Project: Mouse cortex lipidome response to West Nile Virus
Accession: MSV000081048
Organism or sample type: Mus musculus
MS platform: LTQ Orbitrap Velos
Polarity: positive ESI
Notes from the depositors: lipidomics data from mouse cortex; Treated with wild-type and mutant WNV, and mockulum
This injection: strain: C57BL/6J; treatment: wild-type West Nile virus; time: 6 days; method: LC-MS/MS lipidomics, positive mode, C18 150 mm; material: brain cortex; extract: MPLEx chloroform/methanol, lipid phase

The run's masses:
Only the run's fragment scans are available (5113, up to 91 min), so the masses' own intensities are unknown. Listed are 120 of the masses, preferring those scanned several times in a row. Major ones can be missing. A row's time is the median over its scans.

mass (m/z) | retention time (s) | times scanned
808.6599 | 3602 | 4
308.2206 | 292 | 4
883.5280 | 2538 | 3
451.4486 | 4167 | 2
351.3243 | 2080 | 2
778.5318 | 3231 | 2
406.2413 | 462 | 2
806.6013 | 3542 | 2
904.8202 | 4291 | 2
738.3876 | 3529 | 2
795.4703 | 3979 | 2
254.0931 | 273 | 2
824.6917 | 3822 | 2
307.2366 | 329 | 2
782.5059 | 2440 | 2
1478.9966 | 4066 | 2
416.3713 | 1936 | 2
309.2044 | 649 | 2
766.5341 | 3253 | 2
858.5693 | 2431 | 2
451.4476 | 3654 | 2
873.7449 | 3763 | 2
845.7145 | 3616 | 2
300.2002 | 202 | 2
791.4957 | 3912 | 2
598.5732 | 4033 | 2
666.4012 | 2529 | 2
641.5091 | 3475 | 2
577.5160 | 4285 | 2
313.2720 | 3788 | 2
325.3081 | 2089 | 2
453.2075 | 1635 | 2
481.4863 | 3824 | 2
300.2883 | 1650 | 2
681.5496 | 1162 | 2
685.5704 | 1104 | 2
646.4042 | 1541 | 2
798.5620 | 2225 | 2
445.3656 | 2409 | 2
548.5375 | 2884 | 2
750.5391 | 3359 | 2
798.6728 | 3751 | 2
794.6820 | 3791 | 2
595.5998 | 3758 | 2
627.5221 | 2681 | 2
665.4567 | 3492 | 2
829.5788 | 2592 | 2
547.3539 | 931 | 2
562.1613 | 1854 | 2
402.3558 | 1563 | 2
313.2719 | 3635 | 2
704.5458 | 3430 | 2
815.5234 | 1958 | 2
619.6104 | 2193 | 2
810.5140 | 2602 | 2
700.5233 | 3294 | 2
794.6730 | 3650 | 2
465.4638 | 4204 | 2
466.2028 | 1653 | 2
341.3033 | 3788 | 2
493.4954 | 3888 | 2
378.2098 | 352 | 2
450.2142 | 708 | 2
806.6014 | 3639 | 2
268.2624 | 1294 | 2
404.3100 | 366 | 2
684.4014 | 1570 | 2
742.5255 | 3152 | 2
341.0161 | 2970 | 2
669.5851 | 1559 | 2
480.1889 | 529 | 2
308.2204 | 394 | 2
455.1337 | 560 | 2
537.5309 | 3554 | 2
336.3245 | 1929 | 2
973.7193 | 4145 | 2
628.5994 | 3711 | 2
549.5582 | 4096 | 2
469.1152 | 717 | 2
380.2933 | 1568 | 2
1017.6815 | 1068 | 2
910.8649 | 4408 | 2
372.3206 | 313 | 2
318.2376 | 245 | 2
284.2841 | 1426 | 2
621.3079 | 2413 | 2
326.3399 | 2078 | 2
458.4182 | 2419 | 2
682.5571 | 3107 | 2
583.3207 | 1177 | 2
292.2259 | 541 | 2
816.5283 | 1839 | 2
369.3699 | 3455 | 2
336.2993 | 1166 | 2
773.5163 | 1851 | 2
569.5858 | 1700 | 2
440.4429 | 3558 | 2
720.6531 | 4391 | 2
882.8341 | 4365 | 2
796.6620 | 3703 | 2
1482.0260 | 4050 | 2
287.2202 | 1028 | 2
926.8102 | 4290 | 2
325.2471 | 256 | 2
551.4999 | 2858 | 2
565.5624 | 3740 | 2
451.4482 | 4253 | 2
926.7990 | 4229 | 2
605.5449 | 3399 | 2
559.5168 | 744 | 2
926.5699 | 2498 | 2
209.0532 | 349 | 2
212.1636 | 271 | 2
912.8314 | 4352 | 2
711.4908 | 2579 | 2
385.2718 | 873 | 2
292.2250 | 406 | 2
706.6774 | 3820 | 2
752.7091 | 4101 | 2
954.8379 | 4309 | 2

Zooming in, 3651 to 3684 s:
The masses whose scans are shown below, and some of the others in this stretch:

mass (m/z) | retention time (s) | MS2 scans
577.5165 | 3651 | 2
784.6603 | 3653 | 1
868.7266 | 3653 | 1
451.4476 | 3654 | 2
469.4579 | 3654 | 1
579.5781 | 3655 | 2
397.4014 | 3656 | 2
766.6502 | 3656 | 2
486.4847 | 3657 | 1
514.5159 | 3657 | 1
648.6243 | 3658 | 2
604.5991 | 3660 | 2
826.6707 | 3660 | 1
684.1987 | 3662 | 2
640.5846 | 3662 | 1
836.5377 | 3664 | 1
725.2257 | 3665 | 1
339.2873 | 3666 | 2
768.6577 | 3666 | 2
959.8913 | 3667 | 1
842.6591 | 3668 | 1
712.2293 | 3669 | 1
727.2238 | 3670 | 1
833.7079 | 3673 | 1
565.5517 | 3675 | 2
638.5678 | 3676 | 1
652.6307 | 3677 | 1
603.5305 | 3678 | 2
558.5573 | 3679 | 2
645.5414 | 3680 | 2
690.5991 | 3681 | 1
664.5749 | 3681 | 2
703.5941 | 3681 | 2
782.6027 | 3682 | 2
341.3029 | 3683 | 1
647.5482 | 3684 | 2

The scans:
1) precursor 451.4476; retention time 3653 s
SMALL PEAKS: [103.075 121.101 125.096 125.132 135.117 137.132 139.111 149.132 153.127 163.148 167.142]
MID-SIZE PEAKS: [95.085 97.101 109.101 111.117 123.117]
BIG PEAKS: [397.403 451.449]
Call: Ranked ion formulas (unconfirmed): C30H59O2+, score 0.84. Assuming C30H59O2+: assigned product ions: 397.403 C26H53O2+, 167.142 C11H19O+, 163.148 C12H19+, 153.127 C10H17O+, 149.132 C11H17+, 139.111 C9H15O+, 137.132 C10H17+, 135.117 C10H15+, 125.132 C9H17+, 125.096 C8H13O+, 123.117 C9H15+, 121.101 C9H13+, 111.117 C8H15+, 109.101 C8H13+, 103.075 C5H11O2+, 97.101 C7H13+, 95.085 C7H11+.

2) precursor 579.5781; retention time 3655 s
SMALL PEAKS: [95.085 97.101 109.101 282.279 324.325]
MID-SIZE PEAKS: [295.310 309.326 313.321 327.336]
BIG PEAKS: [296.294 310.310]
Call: [M+H]+ of C37H74N2O2; probably N-[2-(heptadecanoylamino)ethyl]octadecanamide, CCCCCCCCCCCCCCCCCC(=O)NCCNC(=O)CCCCCCCCCCCCCCCC or a near isomer. Class: Fatty Acyls.
Fragment ions:
95.085 C7H11+
295.310 C19H39N2+
296.294 C19H38NO+
309.326 C20H41N2+
310.310 C20H40NO+
313.321 C19H41N2O+
327.336 C20H43N2O+

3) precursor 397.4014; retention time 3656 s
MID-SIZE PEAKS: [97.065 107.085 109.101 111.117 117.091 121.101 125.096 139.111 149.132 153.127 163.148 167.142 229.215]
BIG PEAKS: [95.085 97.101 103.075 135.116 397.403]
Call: Best ion formula, uncertain: C26H53O2+. Class: Fatty Acyls.
Fragment ions:
95.085 C7H11+
97.065 C6H9O+
97.101 C7H13+
103.075 C5H11O2+
107.085 C8H11+
109.101 C8H13+
111.117 C8H15+
117.091 C6H13O2+
121.101 C9H13+
125.096 C8H13O+
135.116 C10H15+
139.111 C9H15O+
149.132 C11H17+
153.127 C10H17O+
163.148 C12H19+
167.142 C11H19O+
229.215 C14H29O2+
397.403 C26H53O2+ (precursor)

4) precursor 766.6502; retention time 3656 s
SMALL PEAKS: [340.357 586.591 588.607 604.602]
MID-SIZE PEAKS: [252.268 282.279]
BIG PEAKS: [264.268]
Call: C46H88NO7+; most likely C46H89NO8 as [M+H-H2O]+. No structure assigned. Class: Sphingolipids.
Fragment ions:
252.268 C17H34N+
264.268 C18H34N+
282.279 C18H36NO+
588.607 C40H78NO+

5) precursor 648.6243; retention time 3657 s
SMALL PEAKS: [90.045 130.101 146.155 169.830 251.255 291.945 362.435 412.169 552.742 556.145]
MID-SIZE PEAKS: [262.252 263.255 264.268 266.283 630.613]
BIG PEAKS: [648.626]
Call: Best ion formula, uncertain: C42H82NO3+.

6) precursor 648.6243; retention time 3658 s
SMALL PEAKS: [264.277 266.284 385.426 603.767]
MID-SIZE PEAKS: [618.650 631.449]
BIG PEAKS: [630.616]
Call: C42H82NO3+; most likely C42H81NO3 as [M+H]+. No structure assigned. Class: Sphingolipids.
Fragment ions:
630.616 C42H80NO2+

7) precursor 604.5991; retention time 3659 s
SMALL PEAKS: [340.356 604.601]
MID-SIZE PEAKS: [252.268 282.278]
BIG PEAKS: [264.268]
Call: ceramide; Cer 18:1;O2/22:0; C40H79NO3; [M+H-H2O]+.
Fragment ions:
252.268 C17H34N+
264.268 C18H34N+
282.278 C18H36NO+
604.601 C40H78NO2+ (precursor)

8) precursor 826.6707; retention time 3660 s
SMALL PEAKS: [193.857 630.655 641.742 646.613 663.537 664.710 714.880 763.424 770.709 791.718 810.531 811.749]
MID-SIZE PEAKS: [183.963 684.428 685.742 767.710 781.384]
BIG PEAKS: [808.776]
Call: Best ion formula, uncertain: C48H92NO9+. A better scan would help confirm this.

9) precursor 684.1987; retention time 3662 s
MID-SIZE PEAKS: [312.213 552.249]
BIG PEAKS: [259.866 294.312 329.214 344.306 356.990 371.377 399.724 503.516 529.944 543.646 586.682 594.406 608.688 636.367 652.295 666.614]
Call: Likely siloxane background ion. A better scan would help confirm this.

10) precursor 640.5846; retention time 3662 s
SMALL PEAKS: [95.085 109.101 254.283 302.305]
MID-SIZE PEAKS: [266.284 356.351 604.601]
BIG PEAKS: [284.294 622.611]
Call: Composition C39H78NO5+; not identified further. Much of the strong signal is not assigned to this ion.

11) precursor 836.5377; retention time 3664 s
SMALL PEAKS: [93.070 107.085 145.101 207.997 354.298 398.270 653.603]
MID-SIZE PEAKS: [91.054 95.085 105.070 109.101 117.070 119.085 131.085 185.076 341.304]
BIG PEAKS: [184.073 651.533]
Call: PS 40:6, C46H78NO10P, [M+H]+; phosphatidylserine by its class-specific fragments.
Fragment ions:
91.054 C7H7+
93.070 C7H9+
95.085 C7H11+
105.070 C8H9+
107.085 C8H11+
109.101 C8H13+
117.070 C9H9+
119.085 C9H11+
131.085 C10H11+
145.101 C11H13+
341.304 C21H41O3+
354.298 C21H40NO3+

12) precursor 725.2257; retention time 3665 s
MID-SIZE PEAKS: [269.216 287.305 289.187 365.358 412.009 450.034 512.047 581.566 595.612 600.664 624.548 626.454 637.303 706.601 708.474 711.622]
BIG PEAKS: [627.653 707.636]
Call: Best ion formula, uncertain: C33H41O18+. A better scan would help confirm this. Much of the strong signal is not assigned to this ion.

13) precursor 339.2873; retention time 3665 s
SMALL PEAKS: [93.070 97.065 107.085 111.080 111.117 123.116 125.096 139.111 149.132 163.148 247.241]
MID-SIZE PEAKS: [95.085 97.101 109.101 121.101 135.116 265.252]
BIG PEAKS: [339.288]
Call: C21H39O3+; most likely C21H40O4 as [M+H-H2O]+. No structure assigned.
Fragment ions:
93.070 C7H9+
95.085 C7H11+
97.065 C6H9O+
97.101 C7H13+
107.085 C8H11+
109.101 C8H13+
111.080 C7H11O+
111.117 C8H15+
121.101 C9H13+
123.116 C9H15+
125.096 C8H13O+
135.116 C10H15+
139.111 C9H15O+
149.132 C11H17+
163.148 C12H19+
247.241 C18H31+
265.252 C18H33O+
339.288 C21H39O3+ (precursor)

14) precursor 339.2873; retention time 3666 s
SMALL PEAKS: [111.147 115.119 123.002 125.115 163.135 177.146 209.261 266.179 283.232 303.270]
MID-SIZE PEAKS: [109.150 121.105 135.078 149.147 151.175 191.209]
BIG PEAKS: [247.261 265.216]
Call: Best ion formula, uncertain: C21H39O3+.

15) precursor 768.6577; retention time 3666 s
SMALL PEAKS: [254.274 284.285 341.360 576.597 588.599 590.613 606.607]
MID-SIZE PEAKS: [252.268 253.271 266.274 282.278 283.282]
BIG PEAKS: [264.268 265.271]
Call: Best ion formula, uncertain: C46H88NO7+. What was isolated is the M+2 isotope of that ion.

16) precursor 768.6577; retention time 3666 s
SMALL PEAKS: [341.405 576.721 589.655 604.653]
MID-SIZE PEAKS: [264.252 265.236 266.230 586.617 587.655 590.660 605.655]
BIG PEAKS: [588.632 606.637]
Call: Best ion formula, uncertain: C46H88NO7+. What was isolated is the M+2 isotope of that ion.

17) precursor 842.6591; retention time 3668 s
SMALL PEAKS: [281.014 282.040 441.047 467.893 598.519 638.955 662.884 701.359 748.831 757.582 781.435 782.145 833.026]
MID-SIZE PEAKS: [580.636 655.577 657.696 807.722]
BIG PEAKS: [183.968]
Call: Composition C48H93NO8P+; not identified further. A better scan would help confirm this.

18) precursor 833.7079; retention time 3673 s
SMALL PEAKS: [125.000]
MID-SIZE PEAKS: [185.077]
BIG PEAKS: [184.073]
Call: C47H98N2O7P+; most likely C47H97N2O7P as [M+H]+. No structure assigned.
Fragment ions:
184.073 C5H15NO4P+

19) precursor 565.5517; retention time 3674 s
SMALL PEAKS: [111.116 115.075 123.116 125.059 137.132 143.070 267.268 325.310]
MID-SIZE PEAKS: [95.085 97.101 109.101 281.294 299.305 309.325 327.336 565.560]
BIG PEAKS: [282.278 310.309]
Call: Fragments with one fitting formula: 123.116 C9H15+, 111.116 C8H15+, 109.101 C8H13+, 97.101 C7H13+, 95.085 C7H11+.

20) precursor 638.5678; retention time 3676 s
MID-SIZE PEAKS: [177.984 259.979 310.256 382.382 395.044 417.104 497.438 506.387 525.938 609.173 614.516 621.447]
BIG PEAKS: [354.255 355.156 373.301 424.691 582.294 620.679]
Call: Best ion formula, uncertain: C39H76NO5+. A better scan would help confirm this. Much of the strong signal is not assigned to this ion.

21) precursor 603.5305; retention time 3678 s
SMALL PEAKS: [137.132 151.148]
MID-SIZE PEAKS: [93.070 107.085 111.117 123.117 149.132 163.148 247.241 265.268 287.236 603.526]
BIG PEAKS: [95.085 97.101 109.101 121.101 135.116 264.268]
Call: C39H71O4+; most likely C39H72O5 as [M+H-H2O]+. No structure assigned. Class: Glycerolipids.
Fragment ions:
93.070 C7H9+
95.085 C7H11+
97.101 C7H13+
107.085 C8H11+
109.101 C8H13+
111.117 C8H15+
121.101 C9H13+
123.117 C9H15+
135.116 C10H15+
137.132 C10H17+
149.132 C11H17+
151.148 C11H19+
163.148 C12H19+
247.241 C18H31+
287.236 C20H31O+
603.526 C39H71O4+ (precursor)

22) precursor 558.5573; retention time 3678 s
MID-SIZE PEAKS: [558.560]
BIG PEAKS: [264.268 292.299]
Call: C38H72NO+; most likely C38H75NO3 as [M+H-2H2O]+. No structure assigned.
Fragment ions:
264.268 C18H34N+
292.299 C20H38N+
558.560 C38H72NO+ (precursor)

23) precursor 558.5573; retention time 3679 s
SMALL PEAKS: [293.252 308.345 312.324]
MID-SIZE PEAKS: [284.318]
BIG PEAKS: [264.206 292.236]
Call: Composition C38H72NO+; not identified further. A better scan would help confirm this.

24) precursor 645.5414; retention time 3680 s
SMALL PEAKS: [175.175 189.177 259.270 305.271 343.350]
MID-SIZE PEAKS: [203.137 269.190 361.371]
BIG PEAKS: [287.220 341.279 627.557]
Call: Best ion formula, uncertain: C41H73O5+. A better scan would help confirm this. Much of the strong signal is not assigned to this ion.

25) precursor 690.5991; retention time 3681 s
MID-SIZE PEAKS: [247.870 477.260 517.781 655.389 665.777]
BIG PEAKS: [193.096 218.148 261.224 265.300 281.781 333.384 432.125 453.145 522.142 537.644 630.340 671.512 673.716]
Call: Best ion formula, uncertain: C43H80NO5+. A better scan would help confirm this.

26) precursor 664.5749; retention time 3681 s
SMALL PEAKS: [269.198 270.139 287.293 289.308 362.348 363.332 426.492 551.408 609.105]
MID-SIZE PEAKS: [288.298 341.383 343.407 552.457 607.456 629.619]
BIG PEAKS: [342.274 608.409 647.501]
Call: Composition C41H76NO5+; not identified further. What was isolated is the M+2 isotope of that ion.

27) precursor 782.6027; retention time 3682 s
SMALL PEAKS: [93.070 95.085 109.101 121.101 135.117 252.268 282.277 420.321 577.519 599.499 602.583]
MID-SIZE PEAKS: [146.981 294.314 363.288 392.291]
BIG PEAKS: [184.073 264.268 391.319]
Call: Best ion formula, uncertain: C45H85NO7P+.
Fragment ions:
95.085 C7H11+
184.073 C5H15NO4P+
252.268 C17H34N+
264.268 C18H34N+
294.314 C20H40N+
363.288 C23H39O3+
391.319 C25H43O3+
392.291 C20H43NO4P+
577.519 C37H69O4+
599.499 C39H67O4+

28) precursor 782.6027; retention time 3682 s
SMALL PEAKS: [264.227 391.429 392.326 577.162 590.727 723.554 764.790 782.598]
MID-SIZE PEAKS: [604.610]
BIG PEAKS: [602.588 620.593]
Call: Best ion formula, uncertain: C45H85NO7P+. A better scan would help confirm this.
Fragment ions:
392.326 C21H47NO3P+
602.588 C40H76NO2+
620.593 C40H78NO3+
782.598 C45H85NO7P+ (precursor)

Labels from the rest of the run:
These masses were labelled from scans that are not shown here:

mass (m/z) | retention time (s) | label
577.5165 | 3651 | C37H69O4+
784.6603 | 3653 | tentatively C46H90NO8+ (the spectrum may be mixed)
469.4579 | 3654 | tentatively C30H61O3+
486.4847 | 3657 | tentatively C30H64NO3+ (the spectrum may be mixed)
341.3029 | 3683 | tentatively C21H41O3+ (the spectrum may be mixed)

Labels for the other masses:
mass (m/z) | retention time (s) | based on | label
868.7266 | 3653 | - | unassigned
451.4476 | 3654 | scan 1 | unassigned
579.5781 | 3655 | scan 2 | likely N-[2-(heptadecanoylamino)ethyl]octadecanamide or an isomer, C37H74N2O2 [M+H]+, usually a lab contaminant
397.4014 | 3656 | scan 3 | tentatively C26H53O2+
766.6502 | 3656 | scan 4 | probably C46H89NO8 [M+H-H2O]+
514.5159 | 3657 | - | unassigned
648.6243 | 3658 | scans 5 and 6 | probably C42H81NO3 [M+H]+
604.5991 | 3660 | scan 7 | Cer 18:1;O2/22:0, C40H79NO3 [M+H-H2O]+
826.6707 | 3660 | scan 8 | tentatively C48H92NO9+
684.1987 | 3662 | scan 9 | probably a siloxane background ion
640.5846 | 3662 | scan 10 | probably C39H78NO5+ (the spectrum may be mixed)
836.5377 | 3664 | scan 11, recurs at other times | PS 40:6, C46H78NO10P [M+H]+ (perhaps background, or a peak's tail)
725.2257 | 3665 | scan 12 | tentatively C33H41O18+ (the spectrum may be mixed)
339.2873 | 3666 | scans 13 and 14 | probably C21H40O4 [M+H-H2O]+
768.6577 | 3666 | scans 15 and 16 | perhaps an isotope peak of C46H88NO7+
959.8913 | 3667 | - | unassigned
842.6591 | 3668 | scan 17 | probably C48H93NO8P+
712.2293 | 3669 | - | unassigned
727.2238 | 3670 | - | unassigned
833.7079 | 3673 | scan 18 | probably C47H97N2O7P [M+H]+
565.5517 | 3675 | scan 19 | unassigned
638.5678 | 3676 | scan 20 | tentatively C39H76NO5+ (the spectrum may be mixed)
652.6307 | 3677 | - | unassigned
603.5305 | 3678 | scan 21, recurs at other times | probably C39H72O5 [M+H-H2O]+ (perhaps background, or a peak's tail)
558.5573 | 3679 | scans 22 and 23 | probably C38H75NO3 [M+H-2H2O]+
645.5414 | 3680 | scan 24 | tentatively C41H73O5+ (the spectrum may be mixed)
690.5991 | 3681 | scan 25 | tentatively C43H80NO5+
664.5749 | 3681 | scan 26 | perhaps an isotope peak of C41H76NO5+
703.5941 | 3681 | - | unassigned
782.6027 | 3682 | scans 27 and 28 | tentatively C45H85NO7P+
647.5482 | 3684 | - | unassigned